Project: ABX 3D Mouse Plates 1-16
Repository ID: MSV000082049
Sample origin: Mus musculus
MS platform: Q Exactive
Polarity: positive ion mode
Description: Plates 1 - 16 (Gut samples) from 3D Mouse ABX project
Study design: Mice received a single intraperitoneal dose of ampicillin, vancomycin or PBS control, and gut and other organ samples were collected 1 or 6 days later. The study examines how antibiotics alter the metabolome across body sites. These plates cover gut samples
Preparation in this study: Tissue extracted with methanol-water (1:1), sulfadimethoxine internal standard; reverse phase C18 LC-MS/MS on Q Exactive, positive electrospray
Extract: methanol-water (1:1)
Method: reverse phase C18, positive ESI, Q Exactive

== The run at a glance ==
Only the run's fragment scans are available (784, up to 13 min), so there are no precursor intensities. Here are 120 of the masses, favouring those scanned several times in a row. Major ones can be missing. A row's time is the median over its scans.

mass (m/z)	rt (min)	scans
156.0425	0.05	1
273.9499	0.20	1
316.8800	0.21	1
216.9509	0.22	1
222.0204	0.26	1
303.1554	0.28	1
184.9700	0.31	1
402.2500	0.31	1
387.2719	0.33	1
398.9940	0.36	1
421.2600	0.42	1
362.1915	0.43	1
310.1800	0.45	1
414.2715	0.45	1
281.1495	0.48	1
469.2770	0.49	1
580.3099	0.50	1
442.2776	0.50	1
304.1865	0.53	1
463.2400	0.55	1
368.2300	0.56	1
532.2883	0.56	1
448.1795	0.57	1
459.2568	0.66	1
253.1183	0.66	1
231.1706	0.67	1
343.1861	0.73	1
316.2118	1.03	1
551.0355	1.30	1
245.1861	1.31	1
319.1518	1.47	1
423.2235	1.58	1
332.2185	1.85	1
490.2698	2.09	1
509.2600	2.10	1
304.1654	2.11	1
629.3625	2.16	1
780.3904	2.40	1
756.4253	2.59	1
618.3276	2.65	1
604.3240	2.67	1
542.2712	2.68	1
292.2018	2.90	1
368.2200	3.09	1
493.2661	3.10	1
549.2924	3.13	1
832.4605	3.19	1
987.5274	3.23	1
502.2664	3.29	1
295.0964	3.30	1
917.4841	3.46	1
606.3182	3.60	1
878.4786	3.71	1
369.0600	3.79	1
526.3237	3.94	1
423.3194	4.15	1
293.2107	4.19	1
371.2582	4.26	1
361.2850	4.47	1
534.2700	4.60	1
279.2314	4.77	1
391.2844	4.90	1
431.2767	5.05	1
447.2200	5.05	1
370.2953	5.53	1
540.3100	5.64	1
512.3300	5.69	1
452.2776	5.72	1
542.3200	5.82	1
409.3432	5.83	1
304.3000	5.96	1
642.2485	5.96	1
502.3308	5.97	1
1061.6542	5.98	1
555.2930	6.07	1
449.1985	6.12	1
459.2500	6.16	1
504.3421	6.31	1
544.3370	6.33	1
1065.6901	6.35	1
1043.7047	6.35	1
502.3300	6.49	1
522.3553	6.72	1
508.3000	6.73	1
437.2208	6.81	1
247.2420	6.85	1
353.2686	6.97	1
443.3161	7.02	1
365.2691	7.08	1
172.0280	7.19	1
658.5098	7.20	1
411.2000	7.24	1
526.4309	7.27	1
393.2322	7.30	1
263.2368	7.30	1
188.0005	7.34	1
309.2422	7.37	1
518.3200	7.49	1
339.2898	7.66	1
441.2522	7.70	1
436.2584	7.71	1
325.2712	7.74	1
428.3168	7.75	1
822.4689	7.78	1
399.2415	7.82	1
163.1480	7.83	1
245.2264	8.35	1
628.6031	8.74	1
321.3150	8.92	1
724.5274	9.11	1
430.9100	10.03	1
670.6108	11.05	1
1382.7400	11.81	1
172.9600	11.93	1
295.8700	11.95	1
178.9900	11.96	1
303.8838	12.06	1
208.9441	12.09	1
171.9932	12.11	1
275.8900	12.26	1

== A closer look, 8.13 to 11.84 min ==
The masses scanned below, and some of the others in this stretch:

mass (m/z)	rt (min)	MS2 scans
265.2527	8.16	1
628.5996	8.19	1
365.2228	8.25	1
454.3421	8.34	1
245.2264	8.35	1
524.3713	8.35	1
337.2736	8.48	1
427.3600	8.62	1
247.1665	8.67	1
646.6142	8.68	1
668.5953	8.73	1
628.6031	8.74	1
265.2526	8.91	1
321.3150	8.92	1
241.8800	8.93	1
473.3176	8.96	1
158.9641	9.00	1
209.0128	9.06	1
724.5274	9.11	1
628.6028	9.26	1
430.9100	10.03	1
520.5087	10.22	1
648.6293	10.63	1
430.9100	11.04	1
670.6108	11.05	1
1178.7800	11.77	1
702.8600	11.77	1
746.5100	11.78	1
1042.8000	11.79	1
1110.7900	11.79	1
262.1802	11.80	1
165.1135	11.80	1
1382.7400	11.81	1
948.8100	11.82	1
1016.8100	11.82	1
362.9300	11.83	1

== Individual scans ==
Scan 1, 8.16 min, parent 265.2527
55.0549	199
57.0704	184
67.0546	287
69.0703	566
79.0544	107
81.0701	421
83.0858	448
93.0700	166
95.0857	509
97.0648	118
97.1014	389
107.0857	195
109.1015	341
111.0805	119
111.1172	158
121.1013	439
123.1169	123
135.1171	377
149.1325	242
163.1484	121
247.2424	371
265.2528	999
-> C18H34O2, seen as [M+H-H2O]+: FA 18:1. (fatty acid).
Fragment ions: 55.0549 C4H7+; 57.0704 C4H9+; 67.0546 C5H7+; 69.0703 C5H9+; 79.0544 C6H7+; 81.0701 C6H9+; 83.0858 C6H11+; 93.0700 C7H9+; 95.0857 C7H11+; 97.0648 C6H9O+; 97.1014 C7H13+; 107.0857 C8H11+; 109.1015 C8H13+; 111.0805 C7H11O+; 111.1172 C8H15+; 121.1013 C9H13+; 123.1169 C9H15+; 135.1171 C10H15+; 149.1325 C11H17+; 163.1484 C12H19+; 247.2424 C18H31+; 265.2528 C18H33O+ (precursor)

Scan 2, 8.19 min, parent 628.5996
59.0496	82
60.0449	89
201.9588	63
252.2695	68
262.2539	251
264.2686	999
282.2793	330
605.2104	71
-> ceramide; Cer 18:1;O2/24:2; C42H79NO3; [M+H-H2O]+.
Fragment ions: 59.0496 C3H7O+; 60.0449 C2H6NO+; 252.2695 C17H34N+; 262.2539 C18H32N+; 264.2686 C18H34N+; 282.2793 C18H36NO+

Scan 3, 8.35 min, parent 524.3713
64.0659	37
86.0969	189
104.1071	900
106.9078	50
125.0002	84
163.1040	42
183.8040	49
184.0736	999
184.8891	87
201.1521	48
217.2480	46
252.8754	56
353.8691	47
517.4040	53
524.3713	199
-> Level 3: LPC 18:0 | C26H54NO7P | [M+H]+.
Fragment ions: 86.0969 C5H12N+; 104.1071 C5H14NO+; 125.0002 C2H6O4P+; 184.0736 C5H15NO4P+; 524.3713 C26H55NO7P+ (precursor)

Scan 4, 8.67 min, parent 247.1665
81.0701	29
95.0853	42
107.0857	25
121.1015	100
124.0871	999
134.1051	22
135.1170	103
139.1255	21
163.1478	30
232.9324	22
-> The ion is C12H19N6+.
Fragment ions: 95.0853 C7H11+; 124.0871 C6H10N3+

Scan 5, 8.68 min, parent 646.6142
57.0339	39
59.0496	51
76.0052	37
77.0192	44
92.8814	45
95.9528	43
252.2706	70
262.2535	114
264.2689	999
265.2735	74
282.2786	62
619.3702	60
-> The fragments point to ceramide: Cer 18:1;O2/24:2, C42H79NO3, [M+H]+.
Fragment ions: 59.0496 C3H7O+; 262.2535 C18H32N+; 264.2689 C18H34N+; 282.2786 C18H36NO+

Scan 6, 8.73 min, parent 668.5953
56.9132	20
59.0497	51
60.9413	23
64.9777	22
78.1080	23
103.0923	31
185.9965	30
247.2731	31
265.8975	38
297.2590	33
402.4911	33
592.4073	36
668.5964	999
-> Comes out with scan 5, and the two masses fit one molecule, C42H79NO3, as [M+H]+ there and [M+Na]+ here. That would make the ion C42H79NNaO3+.

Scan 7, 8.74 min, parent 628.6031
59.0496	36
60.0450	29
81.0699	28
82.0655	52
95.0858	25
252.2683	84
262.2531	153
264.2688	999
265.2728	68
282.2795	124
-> Cer 18:1;O2/24:2, C42H79NO3, [M+H-H2O]+; ceramide by its class-specific fragments.
Fragment ions: 82.0655 C5H8N+; 252.2683 C17H34N+; 262.2531 C18H32N+; 264.2688 C18H34N+; 282.2795 C18H36NO+

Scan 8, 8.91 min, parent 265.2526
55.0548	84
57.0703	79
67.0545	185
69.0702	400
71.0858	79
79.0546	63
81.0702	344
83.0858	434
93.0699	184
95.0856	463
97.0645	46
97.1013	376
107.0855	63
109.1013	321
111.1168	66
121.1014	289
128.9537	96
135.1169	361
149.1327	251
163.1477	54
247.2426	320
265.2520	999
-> FA 18:1, C18H34O2, [M+H-H2O]+ (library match).
Fragment ions: 55.0548 C4H7+; 57.0703 C4H9+; 67.0545 C5H7+; 69.0702 C5H9+; 71.0858 C5H11+; 79.0546 C6H7+; 81.0702 C6H9+; 83.0858 C6H11+; 93.0699 C7H9+; 95.0856 C7H11+; 97.0645 C6H9O+; 97.1013 C7H13+; 107.0855 C8H11+; 109.1013 C8H13+; 111.1168 C8H15+; 121.1014 C9H13+; 135.1169 C10H15+; 149.1327 C11H17+; 163.1477 C12H19+; 247.2426 C18H31+; 265.2520 C18H33O+ (precursor)

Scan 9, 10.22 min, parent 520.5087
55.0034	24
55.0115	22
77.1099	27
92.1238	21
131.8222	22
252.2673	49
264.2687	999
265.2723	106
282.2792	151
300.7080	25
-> Lipid: Cer 18:1;O2/16:0 (C34H67NO3, [M+H-H2O]+).
Fragment ions: 264.2687 C18H34N+; 282.2792 C18H36NO+

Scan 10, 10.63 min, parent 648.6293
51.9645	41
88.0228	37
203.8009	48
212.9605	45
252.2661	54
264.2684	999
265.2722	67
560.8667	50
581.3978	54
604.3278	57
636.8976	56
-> Likely formula C42H81NO3 ([M+H]+, ion C42H82NO3+).
Fragment ions: 264.2684 C18H34N+

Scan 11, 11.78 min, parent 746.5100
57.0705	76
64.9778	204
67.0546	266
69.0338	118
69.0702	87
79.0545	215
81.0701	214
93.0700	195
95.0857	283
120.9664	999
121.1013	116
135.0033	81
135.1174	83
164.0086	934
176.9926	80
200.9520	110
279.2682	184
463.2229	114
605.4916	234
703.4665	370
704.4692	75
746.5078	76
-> Ion formula probably C41H74NNaO7P+. Likely class: Glycerophospholipids.
Fragment ions: 57.0705 C4H9+; 67.0546 C5H7+; 69.0338 C4H5O+; 69.0702 C5H9+; 79.0545 C6H7+; 81.0701 C6H9+; 93.0700 C7H9+; 95.0857 C7H11+; 121.1013 C9H13+; 135.1174 C10H15+; 164.0086 C2H8NNaO4P+; 176.9926 C3H7NaO5P+; 279.2682 C19H35O+; 463.2229 C23H37NaO6P+; 703.4665 C39H69NaO7P+; 746.5078 C41H74NNaO7P+ (precursor)

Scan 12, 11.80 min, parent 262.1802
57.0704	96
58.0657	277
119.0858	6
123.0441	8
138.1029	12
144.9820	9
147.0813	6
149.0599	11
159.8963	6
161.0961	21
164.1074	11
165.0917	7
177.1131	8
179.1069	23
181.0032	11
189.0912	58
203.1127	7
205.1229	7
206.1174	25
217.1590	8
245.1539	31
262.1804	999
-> The ion is C16H24NO2+.
Fragment ions: 57.0704 C4H9+; 58.0657 C3H8N+; 161.0961 C11H13O+; 164.1074 C10H14NO+; 179.1069 C11H15O2+; 189.0912 C12H13O2+; 206.1174 C12H16NO2+; 245.1539 C16H21O2+; 262.1804 C16H24NO2+ (precursor)

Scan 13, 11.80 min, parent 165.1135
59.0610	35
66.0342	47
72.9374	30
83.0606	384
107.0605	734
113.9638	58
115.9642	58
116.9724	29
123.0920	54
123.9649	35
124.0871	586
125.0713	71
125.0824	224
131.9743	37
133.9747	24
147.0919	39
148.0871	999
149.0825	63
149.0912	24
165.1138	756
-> The ion is C8H13N4+.
Fragment ions: 66.0342 C4H4N+; 83.0606 C4H7N2+; 107.0605 C6H7N2+; 123.0920 C7H11N2+; 124.0871 C6H10N3+; 125.0824 C5H9N4+; 148.0871 C8H10N3+; 149.0825 C7H9N4+; 165.1138 C8H13N4+ (precursor)

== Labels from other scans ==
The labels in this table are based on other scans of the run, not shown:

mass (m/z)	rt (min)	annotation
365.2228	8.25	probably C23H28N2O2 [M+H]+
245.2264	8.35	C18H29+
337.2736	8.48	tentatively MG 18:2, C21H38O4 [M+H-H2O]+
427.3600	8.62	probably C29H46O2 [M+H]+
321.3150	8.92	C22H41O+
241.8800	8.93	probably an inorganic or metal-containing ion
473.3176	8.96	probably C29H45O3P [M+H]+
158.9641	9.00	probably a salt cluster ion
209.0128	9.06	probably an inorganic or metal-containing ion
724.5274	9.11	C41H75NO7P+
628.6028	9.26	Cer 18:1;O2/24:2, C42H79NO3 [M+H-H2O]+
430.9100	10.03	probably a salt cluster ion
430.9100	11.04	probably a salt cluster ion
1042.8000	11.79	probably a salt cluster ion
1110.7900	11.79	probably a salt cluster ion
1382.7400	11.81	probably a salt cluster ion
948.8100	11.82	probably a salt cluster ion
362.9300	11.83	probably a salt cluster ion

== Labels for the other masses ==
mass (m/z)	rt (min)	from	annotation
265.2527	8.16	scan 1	putatively FA 18:1, C18H34O2 [M+H-H2O]+
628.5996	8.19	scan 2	Cer 18:1;O2/24:2, C42H79NO3 [M+H-H2O]+
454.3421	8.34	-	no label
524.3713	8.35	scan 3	LPC 18:0, C26H54NO7P [M+H]+
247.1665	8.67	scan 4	C12H19N6+
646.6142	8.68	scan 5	Cer 18:1;O2/24:2, C42H79NO3 [M+H]+
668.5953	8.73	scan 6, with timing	probably [M+Na]+ of the molecule that gives 646.6142 (Cer 18:1;O2/24:2)
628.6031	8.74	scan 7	Cer 18:1;O2/24:2, C42H79NO3 [M+H-H2O]+
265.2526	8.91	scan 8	putatively FA 18:1, C18H34O2 [M+H-H2O]+
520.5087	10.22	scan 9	Cer 18:1;O2/16:0, C34H67NO3 [M+H-H2O]+
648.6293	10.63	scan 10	probably C42H81NO3 [M+H]+
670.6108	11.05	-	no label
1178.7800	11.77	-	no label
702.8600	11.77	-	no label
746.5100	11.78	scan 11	tentatively C41H74NNaO7P+
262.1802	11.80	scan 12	C16H24NO2+
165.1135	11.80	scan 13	C8H13N4+
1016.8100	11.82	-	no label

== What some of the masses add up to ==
- At 8.68 min, 2 masses probably come from one molecule, Cer 18:1;O2/24:2 (C42H79NO3): 646.6142 [M+H]+ and 668.5953 [M+Na]+.